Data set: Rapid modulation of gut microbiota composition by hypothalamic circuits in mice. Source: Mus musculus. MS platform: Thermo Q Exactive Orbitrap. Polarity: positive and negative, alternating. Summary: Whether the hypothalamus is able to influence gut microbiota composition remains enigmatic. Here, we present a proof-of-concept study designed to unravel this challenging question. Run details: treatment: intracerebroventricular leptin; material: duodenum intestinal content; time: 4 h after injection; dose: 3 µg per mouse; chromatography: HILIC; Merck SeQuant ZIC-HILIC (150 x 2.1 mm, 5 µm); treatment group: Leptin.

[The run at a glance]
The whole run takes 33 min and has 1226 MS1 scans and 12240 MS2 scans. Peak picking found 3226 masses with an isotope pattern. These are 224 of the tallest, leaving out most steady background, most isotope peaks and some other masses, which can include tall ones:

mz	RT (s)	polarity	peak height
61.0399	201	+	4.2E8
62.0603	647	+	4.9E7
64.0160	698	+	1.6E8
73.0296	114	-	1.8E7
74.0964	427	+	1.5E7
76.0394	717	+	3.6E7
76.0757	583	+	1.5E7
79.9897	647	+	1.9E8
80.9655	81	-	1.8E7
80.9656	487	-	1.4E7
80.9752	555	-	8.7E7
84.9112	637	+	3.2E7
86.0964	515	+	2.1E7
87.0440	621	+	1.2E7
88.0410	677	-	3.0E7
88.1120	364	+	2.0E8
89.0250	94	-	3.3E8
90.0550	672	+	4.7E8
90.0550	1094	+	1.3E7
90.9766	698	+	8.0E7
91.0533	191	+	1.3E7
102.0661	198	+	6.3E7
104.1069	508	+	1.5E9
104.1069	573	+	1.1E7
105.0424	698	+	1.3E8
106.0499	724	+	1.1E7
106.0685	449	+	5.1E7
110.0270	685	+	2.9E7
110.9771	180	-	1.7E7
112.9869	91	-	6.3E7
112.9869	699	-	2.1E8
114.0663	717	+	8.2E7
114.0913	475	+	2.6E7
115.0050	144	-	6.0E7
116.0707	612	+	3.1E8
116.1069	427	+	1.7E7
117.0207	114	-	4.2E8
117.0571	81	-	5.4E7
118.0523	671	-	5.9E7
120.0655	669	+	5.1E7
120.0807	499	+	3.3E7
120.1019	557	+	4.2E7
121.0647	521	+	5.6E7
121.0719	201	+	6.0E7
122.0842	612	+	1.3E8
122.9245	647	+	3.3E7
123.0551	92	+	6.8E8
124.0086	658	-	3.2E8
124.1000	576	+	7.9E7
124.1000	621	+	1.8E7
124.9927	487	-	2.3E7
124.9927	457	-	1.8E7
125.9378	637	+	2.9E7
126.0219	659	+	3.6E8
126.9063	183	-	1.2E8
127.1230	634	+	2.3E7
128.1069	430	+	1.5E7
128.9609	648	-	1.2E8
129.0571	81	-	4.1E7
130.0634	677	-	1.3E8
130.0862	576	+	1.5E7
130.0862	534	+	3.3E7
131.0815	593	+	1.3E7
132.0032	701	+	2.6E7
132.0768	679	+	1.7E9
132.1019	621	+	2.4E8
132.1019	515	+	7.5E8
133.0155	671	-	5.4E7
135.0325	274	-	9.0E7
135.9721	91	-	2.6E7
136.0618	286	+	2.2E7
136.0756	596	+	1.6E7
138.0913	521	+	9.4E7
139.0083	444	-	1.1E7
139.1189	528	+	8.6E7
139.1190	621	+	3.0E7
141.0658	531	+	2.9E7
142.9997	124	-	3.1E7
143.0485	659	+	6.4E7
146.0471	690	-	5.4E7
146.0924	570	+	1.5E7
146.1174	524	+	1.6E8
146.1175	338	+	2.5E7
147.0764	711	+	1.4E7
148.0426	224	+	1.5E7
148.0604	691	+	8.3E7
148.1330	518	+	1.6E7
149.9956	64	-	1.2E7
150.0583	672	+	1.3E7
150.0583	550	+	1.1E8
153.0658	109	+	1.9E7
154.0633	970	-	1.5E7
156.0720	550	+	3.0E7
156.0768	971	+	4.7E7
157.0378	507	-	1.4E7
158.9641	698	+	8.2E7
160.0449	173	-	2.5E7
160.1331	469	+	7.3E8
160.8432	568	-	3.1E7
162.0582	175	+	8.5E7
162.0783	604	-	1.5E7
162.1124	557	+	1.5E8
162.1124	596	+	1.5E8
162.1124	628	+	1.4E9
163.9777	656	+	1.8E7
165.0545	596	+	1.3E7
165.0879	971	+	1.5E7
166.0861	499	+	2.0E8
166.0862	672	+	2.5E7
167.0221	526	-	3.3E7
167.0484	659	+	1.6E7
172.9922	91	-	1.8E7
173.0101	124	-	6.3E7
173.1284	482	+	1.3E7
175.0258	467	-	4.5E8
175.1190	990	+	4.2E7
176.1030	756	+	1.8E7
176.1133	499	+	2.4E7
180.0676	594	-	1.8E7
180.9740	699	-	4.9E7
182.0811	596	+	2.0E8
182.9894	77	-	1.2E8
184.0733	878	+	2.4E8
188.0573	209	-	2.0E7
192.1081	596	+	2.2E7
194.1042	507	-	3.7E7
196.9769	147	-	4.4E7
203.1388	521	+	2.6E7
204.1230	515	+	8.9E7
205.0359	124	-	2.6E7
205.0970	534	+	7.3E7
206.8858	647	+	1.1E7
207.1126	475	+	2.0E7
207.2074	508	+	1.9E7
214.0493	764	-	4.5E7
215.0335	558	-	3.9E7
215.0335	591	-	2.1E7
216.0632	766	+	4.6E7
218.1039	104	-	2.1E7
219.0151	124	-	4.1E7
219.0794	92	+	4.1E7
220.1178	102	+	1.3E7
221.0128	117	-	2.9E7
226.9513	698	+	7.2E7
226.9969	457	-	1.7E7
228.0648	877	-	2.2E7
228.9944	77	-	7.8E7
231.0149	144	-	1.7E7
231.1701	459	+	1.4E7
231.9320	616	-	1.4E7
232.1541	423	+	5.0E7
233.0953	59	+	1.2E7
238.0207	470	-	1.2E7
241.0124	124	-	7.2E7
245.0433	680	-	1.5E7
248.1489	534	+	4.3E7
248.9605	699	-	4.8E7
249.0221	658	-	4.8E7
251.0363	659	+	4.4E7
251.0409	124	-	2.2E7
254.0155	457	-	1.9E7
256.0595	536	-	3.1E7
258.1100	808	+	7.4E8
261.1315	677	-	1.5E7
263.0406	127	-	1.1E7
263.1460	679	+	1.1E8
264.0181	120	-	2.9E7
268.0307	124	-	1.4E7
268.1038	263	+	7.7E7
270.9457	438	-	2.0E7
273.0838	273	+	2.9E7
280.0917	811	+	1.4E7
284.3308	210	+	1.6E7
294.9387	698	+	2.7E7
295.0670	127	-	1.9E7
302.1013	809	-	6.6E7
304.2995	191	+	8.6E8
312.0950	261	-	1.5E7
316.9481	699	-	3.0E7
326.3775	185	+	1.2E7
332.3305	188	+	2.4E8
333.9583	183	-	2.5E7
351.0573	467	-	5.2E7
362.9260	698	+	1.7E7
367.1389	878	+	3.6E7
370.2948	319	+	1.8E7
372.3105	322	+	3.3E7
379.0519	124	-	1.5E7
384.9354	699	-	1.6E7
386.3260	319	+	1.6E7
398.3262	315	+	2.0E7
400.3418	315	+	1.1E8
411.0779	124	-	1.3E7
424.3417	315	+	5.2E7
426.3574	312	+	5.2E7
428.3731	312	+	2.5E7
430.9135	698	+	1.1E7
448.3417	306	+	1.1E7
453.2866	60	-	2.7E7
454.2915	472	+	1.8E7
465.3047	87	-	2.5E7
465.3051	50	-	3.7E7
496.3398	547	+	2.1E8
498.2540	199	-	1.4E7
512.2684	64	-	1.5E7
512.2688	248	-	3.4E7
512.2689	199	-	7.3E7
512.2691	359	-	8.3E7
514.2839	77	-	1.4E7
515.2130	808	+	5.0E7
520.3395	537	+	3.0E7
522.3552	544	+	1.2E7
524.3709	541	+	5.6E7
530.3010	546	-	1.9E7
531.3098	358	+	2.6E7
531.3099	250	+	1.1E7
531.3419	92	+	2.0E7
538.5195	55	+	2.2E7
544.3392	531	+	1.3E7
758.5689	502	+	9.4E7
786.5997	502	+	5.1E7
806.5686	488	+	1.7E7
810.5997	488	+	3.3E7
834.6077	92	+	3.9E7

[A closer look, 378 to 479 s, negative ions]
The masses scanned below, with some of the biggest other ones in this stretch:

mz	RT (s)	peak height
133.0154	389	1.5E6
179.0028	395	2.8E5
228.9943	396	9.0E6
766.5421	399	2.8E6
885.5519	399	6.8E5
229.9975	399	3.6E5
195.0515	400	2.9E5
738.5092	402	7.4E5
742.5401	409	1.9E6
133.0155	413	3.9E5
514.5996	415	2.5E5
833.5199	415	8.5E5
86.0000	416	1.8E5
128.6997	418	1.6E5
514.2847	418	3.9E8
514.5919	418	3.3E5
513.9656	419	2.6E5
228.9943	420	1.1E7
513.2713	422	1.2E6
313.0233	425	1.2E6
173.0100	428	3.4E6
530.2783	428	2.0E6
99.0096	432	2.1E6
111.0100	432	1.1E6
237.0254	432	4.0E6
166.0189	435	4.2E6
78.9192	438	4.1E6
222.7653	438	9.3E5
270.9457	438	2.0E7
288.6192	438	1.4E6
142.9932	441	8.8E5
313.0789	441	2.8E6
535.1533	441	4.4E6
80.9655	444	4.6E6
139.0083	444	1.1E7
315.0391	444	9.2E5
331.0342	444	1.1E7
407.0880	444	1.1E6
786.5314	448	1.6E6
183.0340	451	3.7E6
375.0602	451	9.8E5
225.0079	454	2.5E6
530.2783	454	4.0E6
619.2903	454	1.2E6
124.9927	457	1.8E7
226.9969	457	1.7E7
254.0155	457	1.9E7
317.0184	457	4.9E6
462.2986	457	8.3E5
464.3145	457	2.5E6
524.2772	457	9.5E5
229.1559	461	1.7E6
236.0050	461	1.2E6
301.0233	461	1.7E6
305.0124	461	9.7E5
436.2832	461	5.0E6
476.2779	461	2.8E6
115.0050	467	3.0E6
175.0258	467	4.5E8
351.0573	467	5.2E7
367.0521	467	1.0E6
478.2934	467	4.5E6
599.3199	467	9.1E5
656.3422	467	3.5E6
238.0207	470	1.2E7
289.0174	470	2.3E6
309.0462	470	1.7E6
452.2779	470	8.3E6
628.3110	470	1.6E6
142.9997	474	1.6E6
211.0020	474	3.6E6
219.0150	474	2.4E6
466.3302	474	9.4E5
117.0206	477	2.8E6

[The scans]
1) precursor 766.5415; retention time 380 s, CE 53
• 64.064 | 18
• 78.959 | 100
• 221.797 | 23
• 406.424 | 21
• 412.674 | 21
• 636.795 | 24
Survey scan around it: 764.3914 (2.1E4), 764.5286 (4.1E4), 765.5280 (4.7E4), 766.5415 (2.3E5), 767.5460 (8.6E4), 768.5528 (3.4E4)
Tentative composition C43H77NO8P-. This scan alone may not settle the call. Some main peaks are unassigned, so the spectrum may be mixed.

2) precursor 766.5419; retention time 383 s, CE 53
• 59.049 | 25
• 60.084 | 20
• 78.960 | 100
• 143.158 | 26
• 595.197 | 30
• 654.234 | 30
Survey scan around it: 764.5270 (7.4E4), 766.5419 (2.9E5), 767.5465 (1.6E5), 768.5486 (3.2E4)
Tentative composition C43H77NO8P-. This scan alone may not settle the call.

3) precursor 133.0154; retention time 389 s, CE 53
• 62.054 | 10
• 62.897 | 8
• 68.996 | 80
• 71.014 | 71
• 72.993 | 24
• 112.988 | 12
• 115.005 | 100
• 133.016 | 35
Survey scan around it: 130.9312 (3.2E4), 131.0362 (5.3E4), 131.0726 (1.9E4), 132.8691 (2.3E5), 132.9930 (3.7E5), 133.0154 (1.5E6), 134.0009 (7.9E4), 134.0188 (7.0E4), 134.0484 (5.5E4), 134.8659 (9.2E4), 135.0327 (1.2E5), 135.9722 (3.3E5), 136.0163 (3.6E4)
Tentative composition C5HN4O-. This scan alone may not settle the call.

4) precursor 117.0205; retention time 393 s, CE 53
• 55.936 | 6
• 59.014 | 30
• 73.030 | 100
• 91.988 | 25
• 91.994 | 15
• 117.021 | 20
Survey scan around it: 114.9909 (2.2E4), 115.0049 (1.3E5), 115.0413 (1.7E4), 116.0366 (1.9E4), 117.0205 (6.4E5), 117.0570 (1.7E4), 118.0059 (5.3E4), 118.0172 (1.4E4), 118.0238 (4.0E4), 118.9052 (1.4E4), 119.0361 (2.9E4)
Precursor loses CO2 to 73.030. Fragments with one fitting formula: 73.030 C3H5O2-, 59.014 C2H3O2-.

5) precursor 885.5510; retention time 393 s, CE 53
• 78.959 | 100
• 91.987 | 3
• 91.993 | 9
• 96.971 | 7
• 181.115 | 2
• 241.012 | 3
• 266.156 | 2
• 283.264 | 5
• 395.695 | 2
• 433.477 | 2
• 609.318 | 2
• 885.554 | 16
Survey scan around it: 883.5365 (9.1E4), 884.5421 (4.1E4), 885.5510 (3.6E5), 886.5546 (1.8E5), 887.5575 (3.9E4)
Probably PI 38:4, C47H83O13P, as [M-H]-.
Peak formulas, by exact mass:
- 78.959 = O3P-
- 96.971 = H2O4P-
- 283.264 = C18H35O2-
- 885.554 = C47H82O13P- precursor

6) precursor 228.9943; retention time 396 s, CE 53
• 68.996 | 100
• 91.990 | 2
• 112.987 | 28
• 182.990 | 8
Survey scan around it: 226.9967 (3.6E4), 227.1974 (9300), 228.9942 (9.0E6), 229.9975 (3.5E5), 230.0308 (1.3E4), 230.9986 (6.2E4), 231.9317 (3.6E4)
Tentative composition C4H3F6O4-.
Peak formulas, by exact mass:
- 68.996 = CF3-
- 182.990 = C3HF6O2- (loss of CH2O2)

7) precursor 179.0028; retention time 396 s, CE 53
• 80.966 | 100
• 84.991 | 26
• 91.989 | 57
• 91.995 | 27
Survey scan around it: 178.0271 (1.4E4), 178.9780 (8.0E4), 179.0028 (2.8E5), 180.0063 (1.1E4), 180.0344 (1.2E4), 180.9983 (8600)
Likely inorganic or metal-containing ion. This scan alone may not settle the call.

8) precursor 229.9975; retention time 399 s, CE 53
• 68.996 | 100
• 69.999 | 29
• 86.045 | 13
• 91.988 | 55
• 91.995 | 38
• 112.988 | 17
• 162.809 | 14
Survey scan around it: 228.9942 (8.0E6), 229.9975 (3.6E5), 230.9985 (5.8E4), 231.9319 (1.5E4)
Composition C4H3F6O4-; not identified further. The selected precursor is its M+1 isotope peak.

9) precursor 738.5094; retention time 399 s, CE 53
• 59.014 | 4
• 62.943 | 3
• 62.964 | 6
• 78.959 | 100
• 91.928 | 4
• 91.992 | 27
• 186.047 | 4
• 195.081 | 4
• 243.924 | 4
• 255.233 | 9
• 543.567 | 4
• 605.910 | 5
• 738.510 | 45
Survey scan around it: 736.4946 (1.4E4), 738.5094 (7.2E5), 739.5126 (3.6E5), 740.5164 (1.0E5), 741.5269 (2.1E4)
Tentative composition C41H73NO8P-. This scan alone may not settle the call.
Peak formulas, by exact mass:
- 59.014 = C2H3O2-
- 78.959 = O3P-
- 255.233 = C16H31O2-
- 738.510 = C41H73NO8P- precursor

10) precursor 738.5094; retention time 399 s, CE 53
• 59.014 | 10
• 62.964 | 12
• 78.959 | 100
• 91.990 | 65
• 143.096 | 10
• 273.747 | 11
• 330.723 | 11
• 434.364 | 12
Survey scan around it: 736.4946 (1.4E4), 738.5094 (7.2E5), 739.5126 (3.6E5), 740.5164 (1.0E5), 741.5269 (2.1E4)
Tentative composition C41H73NO8P-. This scan alone may not settle the call.
Peak formulas, by exact mass:
- 59.014 = C2H3O2-
- 78.959 = O3P-
- 434.364 = C27H48NO3-

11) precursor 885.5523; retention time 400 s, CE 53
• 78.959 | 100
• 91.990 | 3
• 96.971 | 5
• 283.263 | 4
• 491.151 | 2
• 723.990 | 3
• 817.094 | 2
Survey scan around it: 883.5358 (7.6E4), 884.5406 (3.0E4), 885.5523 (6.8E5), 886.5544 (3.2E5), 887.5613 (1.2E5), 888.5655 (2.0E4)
Probably PI 38:4, C47H83O13P, as [M-H]-.
Peak formulas, by exact mass:
- 78.959 = O3P-
- 96.971 = H2O4P-

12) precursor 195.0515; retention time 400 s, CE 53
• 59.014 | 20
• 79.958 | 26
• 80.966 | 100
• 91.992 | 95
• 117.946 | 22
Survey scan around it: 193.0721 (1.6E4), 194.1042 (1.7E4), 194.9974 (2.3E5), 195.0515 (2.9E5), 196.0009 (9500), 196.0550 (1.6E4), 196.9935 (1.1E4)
Tentative composition C6H11O7-. This scan alone may not settle the call. Some main peaks are unassigned, so the spectrum may be mixed.

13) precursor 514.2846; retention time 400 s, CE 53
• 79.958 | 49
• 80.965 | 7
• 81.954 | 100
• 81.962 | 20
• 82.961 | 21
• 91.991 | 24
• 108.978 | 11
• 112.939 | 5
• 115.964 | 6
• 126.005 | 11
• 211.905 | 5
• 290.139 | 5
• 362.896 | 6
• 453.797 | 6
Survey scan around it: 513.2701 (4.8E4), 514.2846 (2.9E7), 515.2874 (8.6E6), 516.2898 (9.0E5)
Tentative composition C26H44NO7S-. Some main peaks are unassigned, so the spectrum may be mixed.

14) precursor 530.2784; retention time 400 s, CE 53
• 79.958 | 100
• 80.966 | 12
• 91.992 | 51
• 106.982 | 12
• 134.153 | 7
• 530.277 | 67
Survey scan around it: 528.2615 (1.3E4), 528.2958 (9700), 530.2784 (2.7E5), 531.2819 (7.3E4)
Likely formula C26H45NO8S ([M-H]-, ion C26H44NO8S-). Class: Steroids and steroid derivatives. This scan alone may not settle the call.
Peak formulas, by exact mass:
- 80.966 = HO3S-
- 530.277 = C26H44NO8S- precursor

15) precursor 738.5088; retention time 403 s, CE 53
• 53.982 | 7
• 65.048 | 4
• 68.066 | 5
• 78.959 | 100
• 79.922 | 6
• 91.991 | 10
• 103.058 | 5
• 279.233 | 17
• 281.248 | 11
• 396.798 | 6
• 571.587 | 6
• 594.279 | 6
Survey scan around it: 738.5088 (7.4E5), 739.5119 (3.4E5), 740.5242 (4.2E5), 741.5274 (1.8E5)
Tentative composition C41H73NO8P-. This scan alone may not settle the call.
Peak formulas, by exact mass:
- 78.959 = O3P-
- 279.233 = C18H31O2-

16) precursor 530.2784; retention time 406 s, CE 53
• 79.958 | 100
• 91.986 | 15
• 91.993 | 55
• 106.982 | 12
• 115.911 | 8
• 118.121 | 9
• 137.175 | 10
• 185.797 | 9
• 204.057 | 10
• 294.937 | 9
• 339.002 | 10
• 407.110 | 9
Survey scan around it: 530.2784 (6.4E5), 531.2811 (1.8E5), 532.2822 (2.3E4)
Likely formula C26H45NO8S ([M-H]-, ion C26H44NO8S-). This scan alone may not settle the call.

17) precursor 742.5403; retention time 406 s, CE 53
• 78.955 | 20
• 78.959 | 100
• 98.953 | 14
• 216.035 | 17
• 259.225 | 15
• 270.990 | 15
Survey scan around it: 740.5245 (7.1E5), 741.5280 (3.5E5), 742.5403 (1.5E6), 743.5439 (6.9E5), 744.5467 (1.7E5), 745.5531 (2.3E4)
Tentative composition C41H77NO8P-. This scan alone may not settle the call.
Peak formulas, by exact mass:
- 78.959 = O3P-

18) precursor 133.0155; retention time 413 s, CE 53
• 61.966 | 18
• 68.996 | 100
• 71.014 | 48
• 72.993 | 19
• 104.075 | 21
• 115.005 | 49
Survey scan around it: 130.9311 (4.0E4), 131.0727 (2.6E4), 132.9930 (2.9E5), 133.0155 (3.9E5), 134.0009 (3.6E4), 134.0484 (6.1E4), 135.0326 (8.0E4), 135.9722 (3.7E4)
Tentative composition C5HN4O-. This scan alone may not settle the call. Some main peaks are unassigned, so the spectrum may be mixed.

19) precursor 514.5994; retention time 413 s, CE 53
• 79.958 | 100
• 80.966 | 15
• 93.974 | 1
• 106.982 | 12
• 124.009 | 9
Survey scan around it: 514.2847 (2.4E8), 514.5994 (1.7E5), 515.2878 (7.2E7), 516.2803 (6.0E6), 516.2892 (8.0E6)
Likely inorganic or metal-containing ion. The spectrum may be mixed.

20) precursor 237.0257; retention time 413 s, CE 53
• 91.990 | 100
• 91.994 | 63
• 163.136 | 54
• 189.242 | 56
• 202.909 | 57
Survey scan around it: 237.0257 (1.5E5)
Tentative composition C7H9O9-. Another ion of the same compound would help confirm this. Some main peaks are unassigned, so the spectrum may be mixed.

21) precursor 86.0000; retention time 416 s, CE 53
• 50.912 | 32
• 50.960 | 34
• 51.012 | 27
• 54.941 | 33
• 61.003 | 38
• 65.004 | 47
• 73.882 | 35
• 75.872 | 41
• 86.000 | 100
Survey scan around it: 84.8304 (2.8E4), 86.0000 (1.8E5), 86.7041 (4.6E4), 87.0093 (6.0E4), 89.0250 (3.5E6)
Likely inorganic or metal-containing ion.

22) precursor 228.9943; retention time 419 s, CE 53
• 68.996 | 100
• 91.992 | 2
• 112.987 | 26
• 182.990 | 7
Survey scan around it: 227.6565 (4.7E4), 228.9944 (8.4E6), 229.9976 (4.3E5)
Tentative composition C4H3F6O4-.
Peak formulas, by exact mass:
- 68.996 = CF3-
- 182.990 = C3HF6O2- (loss of CH2O2)

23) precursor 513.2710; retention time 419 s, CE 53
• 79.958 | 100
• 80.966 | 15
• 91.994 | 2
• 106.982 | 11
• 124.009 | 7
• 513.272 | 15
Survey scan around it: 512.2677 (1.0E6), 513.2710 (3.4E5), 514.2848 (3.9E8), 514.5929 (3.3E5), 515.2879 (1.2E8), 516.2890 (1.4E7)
Tentative composition C26H42NO7S-. The selected precursor is its M+1 isotope peak.

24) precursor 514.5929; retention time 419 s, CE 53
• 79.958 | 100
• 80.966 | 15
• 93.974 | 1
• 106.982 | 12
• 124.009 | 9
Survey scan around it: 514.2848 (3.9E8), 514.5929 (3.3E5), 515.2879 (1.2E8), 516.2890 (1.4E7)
Likely inorganic or metal-containing ion. The spectrum may be mixed.

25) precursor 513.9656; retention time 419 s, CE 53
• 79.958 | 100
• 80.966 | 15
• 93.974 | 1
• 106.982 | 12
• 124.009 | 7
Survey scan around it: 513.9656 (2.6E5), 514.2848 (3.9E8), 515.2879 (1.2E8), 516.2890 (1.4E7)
Likely inorganic or metal-containing ion. The spectrum may be mixed.

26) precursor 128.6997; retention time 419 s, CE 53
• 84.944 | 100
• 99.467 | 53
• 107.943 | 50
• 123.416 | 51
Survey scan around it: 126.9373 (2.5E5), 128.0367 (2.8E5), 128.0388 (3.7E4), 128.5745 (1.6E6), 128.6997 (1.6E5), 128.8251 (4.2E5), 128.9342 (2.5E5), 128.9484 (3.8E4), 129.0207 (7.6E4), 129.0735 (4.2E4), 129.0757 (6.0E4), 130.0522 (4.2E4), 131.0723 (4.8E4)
Likely inorganic or metal-containing ion. This scan alone may not settle the call. The spectrum may be mixed.

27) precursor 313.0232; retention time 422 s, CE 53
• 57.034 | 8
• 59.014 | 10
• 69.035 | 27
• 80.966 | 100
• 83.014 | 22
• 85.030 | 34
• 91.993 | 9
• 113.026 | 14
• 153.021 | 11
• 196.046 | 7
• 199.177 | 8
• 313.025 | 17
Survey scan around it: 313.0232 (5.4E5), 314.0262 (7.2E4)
Fragments with one fitting formula: 85.030 C4H5O2-, 83.014 C4H3O2-, 69.035 C4H5O-, 59.014 C2H3O2-, 57.034 C3H5O-. Formula candidates: C9H13O10S- 0.24.

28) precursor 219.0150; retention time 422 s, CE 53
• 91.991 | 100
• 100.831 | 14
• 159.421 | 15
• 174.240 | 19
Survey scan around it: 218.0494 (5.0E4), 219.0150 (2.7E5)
Tentative composition C7H7O8-. This scan alone may not settle the call.

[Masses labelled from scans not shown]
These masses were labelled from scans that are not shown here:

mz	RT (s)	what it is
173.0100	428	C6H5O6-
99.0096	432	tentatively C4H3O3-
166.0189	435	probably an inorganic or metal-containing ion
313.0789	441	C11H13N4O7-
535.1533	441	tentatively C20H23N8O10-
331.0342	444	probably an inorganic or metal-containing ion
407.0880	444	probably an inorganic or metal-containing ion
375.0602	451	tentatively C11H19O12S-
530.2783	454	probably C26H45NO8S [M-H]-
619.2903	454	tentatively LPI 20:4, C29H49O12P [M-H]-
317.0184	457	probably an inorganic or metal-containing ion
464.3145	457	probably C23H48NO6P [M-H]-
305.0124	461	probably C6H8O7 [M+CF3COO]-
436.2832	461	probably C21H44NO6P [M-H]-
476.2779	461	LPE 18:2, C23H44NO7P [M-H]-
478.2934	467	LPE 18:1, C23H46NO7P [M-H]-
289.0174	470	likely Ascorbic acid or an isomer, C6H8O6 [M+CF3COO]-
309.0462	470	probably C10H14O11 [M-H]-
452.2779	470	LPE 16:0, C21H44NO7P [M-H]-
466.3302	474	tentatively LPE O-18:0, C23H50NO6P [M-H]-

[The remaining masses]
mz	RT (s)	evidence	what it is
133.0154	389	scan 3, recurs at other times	tentatively C5HN4O- (perhaps background, or a peak's tail)
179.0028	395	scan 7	probably an inorganic or metal-containing ion
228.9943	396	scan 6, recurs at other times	tentatively C4H3F6O4- (perhaps background, or a peak's tail)
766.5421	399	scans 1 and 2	tentatively C43H77NO8P- (the spectrum may be mixed)
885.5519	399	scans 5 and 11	likely PI 38:4, C47H83O13P [M-H]-
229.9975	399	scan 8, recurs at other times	perhaps an isotope peak of C4H3F6O4- (perhaps background, or a peak's tail)
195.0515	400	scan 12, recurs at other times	tentatively C6H11O7- (the spectrum may be mixed) (perhaps background, or a peak's tail)
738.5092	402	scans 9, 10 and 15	tentatively C41H73NO8P-
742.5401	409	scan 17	tentatively C41H77NO8P-
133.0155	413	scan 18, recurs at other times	tentatively C5HN4O- (the spectrum may be mixed) (perhaps background, or a peak's tail)
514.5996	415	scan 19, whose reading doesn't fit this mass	unassigned
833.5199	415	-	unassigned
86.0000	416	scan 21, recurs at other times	probably an inorganic or metal-containing ion (perhaps background, or a peak's tail)
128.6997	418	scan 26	probably an inorganic or metal-containing ion
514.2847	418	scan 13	tentatively C26H44NO7S- (the spectrum may be mixed)
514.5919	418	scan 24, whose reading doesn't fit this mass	unassigned
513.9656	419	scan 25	probably an inorganic or metal-containing ion
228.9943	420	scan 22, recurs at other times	tentatively C4H3F6O4- (perhaps background, or a peak's tail)
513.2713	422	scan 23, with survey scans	probably an isotope peak of 512.2680
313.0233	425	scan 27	unassigned
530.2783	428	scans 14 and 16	probably C26H45NO8S [M-H]-
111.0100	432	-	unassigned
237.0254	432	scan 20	tentatively C7H9O9- (the spectrum may be mixed)
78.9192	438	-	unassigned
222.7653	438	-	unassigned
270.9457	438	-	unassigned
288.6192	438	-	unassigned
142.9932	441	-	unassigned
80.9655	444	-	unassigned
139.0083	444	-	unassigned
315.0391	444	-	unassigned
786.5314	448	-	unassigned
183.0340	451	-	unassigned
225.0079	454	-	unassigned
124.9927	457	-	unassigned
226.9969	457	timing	probably [M+Cl]- of the molecule that gives 305.0124 (C6H8O7)
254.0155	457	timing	probably [M+NO3]- of the molecule that gives 305.0124 (C6H8O7)
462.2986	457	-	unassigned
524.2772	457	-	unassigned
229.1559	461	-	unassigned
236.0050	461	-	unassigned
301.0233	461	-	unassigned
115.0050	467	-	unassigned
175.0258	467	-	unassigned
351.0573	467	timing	probably [2M-H]- of the molecule that gives 289.0174 (likely Ascorbic acid or an isomer)
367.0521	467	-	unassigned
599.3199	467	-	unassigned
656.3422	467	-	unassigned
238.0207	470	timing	probably [M+NO3]- of the molecule that gives 289.0174 (likely Ascorbic acid or an isomer)
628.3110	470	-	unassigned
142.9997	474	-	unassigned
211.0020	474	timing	probably [M+Cl]- of the molecule that gives 289.0174 (likely Ascorbic acid or an isomer)
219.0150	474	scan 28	tentatively C7H7O8-
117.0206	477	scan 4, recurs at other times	unassigned (perhaps background, or a peak's tail)

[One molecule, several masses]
- At 461 s, 3 masses probably come from one molecule, C6H8O7: 305.0124 [M+CF3COO]-, 226.9969 [M+Cl]- and 254.0155 [M+NO3]-.
- At 470 s, 4 masses probably come from one molecule, likely Ascorbic acid or an isomer (C6H8O6): 289.0174 [M+CF3COO]-, 211.0020 [M+Cl]-, 238.0207 [M+NO3]- and 351.0573 [2M-H]-.